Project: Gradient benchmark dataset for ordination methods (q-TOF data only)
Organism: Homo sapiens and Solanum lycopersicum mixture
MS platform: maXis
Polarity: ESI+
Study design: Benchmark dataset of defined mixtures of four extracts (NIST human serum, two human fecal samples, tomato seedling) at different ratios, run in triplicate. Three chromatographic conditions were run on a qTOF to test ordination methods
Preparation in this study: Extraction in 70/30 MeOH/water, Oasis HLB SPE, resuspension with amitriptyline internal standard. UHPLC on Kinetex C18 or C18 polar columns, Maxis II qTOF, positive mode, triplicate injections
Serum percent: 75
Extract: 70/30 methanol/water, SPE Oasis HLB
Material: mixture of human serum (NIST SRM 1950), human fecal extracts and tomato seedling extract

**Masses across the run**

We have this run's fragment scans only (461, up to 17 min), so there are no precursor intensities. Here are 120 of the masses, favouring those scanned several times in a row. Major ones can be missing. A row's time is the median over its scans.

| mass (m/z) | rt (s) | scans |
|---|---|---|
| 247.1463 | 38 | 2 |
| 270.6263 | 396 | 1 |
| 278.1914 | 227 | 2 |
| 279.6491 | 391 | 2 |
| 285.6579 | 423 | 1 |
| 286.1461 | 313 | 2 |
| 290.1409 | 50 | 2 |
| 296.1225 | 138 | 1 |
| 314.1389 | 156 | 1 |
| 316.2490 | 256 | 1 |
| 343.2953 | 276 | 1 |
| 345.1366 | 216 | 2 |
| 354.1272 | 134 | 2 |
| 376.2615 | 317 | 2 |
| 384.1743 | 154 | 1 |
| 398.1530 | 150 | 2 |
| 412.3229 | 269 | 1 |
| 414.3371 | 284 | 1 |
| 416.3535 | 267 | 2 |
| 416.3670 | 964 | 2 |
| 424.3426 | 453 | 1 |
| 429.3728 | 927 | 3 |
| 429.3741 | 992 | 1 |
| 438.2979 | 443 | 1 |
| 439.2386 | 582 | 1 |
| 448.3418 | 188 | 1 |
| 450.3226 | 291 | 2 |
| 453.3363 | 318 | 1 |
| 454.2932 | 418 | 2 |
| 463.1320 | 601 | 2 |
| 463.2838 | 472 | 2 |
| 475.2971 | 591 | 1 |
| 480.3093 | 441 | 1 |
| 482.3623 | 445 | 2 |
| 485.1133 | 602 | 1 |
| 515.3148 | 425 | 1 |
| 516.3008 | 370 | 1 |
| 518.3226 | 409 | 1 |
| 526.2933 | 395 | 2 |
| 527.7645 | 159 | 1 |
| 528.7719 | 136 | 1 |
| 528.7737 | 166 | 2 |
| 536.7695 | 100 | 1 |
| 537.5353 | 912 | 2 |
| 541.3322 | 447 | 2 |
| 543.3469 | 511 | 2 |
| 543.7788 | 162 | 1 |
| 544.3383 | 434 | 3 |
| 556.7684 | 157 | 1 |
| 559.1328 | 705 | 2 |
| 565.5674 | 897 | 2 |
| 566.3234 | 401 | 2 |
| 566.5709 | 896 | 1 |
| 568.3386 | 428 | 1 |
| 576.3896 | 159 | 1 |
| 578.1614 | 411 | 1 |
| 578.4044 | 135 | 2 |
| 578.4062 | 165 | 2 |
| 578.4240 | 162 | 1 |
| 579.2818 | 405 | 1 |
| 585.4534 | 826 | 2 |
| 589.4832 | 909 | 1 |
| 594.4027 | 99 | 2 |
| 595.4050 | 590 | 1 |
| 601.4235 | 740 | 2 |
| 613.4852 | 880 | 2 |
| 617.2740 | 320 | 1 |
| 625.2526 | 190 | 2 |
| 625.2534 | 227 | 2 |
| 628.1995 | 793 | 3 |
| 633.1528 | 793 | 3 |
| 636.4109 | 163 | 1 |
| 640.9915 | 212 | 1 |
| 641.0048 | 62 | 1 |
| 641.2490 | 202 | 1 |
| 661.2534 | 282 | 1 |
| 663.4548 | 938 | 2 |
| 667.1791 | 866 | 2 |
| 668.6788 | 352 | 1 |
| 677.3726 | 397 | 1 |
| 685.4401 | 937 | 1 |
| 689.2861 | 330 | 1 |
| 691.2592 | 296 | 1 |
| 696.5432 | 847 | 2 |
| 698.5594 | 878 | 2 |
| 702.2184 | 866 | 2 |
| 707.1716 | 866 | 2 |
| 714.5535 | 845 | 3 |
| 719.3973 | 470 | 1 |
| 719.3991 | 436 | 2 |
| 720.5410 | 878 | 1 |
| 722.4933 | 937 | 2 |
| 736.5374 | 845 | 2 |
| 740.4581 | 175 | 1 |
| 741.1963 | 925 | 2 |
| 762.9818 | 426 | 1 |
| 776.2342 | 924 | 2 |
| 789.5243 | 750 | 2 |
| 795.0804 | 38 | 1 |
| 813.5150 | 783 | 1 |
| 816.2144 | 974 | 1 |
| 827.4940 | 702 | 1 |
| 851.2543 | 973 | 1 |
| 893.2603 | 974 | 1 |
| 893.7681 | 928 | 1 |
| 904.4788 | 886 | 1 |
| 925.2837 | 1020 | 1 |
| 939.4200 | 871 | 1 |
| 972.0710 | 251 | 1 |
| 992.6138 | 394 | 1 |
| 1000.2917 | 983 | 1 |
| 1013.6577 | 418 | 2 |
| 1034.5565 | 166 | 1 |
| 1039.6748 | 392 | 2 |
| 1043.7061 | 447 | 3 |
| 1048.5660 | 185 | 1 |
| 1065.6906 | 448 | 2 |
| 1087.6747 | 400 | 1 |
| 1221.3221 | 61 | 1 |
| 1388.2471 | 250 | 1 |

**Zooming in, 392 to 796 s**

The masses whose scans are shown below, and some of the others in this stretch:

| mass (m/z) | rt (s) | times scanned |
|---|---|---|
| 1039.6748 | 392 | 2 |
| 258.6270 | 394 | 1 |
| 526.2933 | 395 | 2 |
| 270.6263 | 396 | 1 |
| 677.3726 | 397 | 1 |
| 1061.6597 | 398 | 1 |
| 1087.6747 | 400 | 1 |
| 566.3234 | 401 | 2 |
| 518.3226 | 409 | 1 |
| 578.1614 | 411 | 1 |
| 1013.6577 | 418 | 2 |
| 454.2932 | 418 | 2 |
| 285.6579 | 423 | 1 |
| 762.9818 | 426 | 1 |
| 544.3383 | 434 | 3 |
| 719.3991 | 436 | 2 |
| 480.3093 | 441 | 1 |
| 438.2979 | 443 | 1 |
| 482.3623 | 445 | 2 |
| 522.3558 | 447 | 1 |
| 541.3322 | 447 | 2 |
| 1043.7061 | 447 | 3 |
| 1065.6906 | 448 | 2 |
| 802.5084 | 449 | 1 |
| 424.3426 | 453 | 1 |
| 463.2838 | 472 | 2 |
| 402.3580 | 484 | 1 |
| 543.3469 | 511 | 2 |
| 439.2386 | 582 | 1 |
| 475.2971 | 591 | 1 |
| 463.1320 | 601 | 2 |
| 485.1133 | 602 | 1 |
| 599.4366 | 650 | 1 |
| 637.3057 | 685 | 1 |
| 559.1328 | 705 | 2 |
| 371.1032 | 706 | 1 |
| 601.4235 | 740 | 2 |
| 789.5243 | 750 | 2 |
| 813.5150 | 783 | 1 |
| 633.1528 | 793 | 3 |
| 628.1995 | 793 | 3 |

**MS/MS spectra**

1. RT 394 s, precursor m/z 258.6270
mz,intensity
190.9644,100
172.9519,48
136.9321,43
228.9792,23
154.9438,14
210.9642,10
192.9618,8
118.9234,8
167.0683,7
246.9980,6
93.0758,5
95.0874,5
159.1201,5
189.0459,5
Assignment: Reads as inorganic or metal-containing ion. Estimated probability 0.80.

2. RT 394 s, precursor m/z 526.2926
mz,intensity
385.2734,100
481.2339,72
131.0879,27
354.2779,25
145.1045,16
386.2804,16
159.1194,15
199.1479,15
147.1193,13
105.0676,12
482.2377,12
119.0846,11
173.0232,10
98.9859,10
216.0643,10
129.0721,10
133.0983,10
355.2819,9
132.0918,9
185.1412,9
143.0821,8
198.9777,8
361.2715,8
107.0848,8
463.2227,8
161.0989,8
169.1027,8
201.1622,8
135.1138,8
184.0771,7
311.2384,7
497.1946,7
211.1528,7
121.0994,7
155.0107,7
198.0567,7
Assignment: Tentative composition C27H45NO7P+.

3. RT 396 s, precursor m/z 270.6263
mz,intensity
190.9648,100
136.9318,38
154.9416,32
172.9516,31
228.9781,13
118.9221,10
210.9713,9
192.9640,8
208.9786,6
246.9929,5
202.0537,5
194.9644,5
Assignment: Reads as inorganic or metal-containing ion. Estimated probability 0.80.

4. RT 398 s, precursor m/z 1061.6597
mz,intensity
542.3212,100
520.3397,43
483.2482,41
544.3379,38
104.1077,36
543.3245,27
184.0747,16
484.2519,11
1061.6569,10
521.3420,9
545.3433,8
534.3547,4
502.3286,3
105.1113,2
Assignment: Tentative composition C52H100N2NaO14P2+. Some main peaks are unassigned, so the spectrum may be mixed.

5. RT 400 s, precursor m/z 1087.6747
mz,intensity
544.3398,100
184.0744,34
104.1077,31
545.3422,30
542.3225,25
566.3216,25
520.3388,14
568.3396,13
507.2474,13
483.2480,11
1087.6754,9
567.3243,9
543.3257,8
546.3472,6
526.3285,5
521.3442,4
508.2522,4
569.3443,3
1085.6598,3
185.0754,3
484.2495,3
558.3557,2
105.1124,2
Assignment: Composition C56H101N2O14P2+; not identified further. Some main peaks are unassigned, so the spectrum may be mixed.

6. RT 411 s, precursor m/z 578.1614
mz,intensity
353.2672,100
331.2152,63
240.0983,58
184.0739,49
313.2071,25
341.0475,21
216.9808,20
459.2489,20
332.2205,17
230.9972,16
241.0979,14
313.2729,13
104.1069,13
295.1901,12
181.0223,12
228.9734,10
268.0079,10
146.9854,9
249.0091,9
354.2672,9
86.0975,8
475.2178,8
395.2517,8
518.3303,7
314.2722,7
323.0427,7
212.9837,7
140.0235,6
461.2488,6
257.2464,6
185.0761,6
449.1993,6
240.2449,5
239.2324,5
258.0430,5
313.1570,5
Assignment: By mass alone: 104.1069 C5H14NO+, 86.0975 C5H12N+. Formula: undetermined. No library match.

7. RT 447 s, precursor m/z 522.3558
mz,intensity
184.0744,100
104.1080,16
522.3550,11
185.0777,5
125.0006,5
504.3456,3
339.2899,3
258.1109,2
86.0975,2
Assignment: LPC 18:1, C26H52NO7P, [M+H]+; lysophosphatidylcholine by its class-specific fragments.
Peak assignments: 104.1080 = C5H14NO+; 125.0006 = C2H6O4P+; 184.0744 = C5H15NO4P+; 522.3550 = precursor

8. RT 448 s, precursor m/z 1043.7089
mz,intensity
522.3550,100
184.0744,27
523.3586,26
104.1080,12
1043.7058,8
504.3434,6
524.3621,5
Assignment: Elutes with scan 7, and together they fit one molecule, C26H52NO7P, as [M+H]+ there and [2M+H]+ here. The ion is then C52H105N2O14P2+.

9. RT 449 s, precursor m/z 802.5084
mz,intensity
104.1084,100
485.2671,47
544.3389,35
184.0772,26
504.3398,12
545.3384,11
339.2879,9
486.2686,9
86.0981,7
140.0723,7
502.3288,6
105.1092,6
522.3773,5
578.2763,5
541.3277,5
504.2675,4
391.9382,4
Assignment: By mass alone: 140.0723 C7H10NO2+, 104.1084 C5H14NO+, 86.0981 C5H12N+. Often a marker: 104.1084 (choline); isomers are possible. Formula: undetermined. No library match.

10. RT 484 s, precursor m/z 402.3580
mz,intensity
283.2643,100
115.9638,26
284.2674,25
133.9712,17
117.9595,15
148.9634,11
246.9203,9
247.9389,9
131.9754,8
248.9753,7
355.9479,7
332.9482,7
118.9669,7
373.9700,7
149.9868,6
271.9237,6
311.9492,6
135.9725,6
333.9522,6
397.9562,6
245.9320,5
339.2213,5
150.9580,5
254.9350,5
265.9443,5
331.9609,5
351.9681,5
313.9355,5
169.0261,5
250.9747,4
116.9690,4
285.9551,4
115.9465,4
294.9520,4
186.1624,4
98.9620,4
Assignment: Tentative composition C23H48NO4+. Estimated probability 0.52.
Peak assignments: 283.2643 = C18H35O2+

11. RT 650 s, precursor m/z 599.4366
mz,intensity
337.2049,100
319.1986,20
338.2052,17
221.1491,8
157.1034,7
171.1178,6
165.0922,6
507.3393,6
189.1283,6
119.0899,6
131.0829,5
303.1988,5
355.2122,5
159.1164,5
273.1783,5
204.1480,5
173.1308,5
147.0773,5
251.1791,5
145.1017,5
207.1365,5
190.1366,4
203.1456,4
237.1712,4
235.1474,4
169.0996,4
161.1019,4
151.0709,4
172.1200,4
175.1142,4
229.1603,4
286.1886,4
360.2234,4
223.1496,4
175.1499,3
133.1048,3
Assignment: By mass alone: 171.1178 C13H15+, 157.1034 C12H13+. Formula: undetermined. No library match.

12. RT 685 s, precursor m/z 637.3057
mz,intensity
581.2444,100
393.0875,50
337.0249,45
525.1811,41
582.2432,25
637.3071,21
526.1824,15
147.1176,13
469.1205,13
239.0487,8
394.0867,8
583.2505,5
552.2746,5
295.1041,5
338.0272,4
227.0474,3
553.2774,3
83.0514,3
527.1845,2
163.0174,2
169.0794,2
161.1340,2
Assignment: Tentative composition C33H51O8P2+. Estimated probability 0.58.
Chance of each structure for C33H50O8P2 [M+H]+: CC(C)(C)c1ccc(OP2(=O)OCC3(CO2)COP(=O)(Oc2ccc(C(C)(C)C)cc2C(C)(C)C)OC3)c(C(C)(C)C)c1 (0.47); none of these (0.53)
Peak assignments: 147.1176 = C11H15+; 393.0875 = C15H23O8P2+; 469.1205 = C21H27O8P2+; 525.1811 = C25H35O8P2+; 581.2444 = C29H43O8P2+; 637.3071 = precursor

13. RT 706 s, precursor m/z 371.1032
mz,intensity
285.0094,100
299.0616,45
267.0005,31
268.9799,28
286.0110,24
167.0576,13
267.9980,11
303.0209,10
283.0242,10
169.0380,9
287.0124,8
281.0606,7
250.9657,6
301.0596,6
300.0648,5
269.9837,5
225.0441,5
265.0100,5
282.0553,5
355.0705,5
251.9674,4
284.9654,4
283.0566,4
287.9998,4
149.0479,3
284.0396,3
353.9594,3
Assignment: Reads as siloxane background ion. Estimated probability 0.95.

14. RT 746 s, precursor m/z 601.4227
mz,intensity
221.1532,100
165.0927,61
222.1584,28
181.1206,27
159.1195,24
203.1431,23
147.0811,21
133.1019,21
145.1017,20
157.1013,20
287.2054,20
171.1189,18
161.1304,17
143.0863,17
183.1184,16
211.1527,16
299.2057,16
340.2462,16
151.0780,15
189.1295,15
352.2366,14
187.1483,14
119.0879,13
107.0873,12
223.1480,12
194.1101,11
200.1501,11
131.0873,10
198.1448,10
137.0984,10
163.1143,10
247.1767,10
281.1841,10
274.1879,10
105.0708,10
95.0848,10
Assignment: Tentative composition C40H57O4+. A better scan would help confirm this. Estimated probability 0.73.
Peak assignments: 95.0848 = C7H11+; 105.0708 = C8H9+; 107.0873 = C8H11+; 131.0873 = C10H11+; 133.1019 = C10H13+; 137.0984 = C9H13O+; 143.0863 = C11H11+; 145.1017 = C11H13+; 147.0811 = C10H11O+; 157.1013 = C12H13+; 165.0927 = C10H13O2+; 171.1189 = C13H15+; 183.1184 = C14H15+; 187.1483 = C14H19+; 189.1295 = C13H17O+; 203.1431 = C14H19O+; 221.1532 = C14H21O2+; 223.1480 = C17H19+

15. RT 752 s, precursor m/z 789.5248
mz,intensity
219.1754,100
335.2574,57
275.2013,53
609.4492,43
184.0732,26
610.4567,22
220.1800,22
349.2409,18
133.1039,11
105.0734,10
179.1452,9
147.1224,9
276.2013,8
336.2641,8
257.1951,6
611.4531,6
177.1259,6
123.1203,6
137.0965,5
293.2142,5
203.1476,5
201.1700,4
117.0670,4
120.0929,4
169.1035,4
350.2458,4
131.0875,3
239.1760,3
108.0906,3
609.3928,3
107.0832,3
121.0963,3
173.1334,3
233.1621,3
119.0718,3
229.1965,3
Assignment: Tentative composition C42H75N2NaO8P+. This ion alone may not settle the call. Estimated probability 0.50.
Peak assignments: 137.0965 = C9H13O+; 179.1452 = C12H19O+; 219.1754 = C15H23O+

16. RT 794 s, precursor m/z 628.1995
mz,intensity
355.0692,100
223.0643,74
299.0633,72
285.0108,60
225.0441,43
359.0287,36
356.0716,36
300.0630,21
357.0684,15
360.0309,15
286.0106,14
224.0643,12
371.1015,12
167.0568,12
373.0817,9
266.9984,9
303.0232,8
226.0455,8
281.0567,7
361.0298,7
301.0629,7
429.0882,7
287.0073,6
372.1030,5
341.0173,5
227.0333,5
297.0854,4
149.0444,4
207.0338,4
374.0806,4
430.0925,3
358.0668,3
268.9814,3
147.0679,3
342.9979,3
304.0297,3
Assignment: Reads as siloxane background ion. Estimated probability 0.95.

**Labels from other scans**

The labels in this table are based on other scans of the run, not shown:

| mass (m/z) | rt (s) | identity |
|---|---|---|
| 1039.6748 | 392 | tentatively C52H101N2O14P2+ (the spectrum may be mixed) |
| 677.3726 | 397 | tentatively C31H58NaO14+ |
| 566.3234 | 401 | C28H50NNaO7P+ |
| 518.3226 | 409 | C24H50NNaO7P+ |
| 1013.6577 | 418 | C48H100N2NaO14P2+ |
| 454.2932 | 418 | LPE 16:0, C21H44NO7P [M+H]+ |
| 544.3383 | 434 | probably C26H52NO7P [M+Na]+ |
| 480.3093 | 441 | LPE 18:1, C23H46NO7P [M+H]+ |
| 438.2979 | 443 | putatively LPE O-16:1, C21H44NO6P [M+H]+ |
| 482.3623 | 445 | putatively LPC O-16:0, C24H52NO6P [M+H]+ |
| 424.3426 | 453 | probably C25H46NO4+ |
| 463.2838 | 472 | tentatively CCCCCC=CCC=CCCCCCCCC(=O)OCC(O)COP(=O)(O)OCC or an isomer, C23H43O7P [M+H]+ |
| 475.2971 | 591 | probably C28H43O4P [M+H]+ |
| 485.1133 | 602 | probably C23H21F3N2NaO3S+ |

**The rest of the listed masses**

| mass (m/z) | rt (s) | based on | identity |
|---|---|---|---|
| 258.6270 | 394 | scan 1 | probably an inorganic or metal-containing ion |
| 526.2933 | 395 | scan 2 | tentatively C27H45NO7P+ |
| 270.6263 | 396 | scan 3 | probably an inorganic or metal-containing ion |
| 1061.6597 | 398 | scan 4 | tentatively C52H100N2NaO14P2+ (the spectrum may be mixed) |
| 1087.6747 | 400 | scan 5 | probably C56H101N2O14P2+ (the spectrum may be mixed) |
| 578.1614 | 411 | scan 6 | no label |
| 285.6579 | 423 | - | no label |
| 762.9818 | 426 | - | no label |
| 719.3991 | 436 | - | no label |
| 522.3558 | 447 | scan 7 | LPC 18:1, C26H52NO7P [M+H]+ |
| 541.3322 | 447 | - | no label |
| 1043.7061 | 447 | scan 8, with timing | probably [2M+H]+ of the molecule that gives 522.3558 (LPC 18:1) |
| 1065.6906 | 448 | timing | probably [2M+Na]+ of the molecule that gives 522.3558 (LPC 18:1) |
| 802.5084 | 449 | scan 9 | no label |
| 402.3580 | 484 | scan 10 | tentatively C23H48NO4+ |
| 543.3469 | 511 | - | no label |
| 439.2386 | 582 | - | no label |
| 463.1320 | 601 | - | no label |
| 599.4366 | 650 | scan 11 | no label |
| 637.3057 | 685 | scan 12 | tentatively C33H51O8P2+ |
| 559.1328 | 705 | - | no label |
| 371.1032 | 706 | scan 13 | probably a siloxane background ion |
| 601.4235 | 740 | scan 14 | tentatively C40H57O4+ |
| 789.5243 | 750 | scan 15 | tentatively C42H75N2NaO8P+ |
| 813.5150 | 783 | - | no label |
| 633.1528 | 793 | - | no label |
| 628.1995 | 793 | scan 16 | probably a siloxane background ion |

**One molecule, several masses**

- At 447 s, 3 masses probably come from one molecule, LPC 18:1 (C26H52NO7P): 522.3558 [M+H]+, 1043.7061 [2M+H]+ and 1065.6906 [2M+Na]+.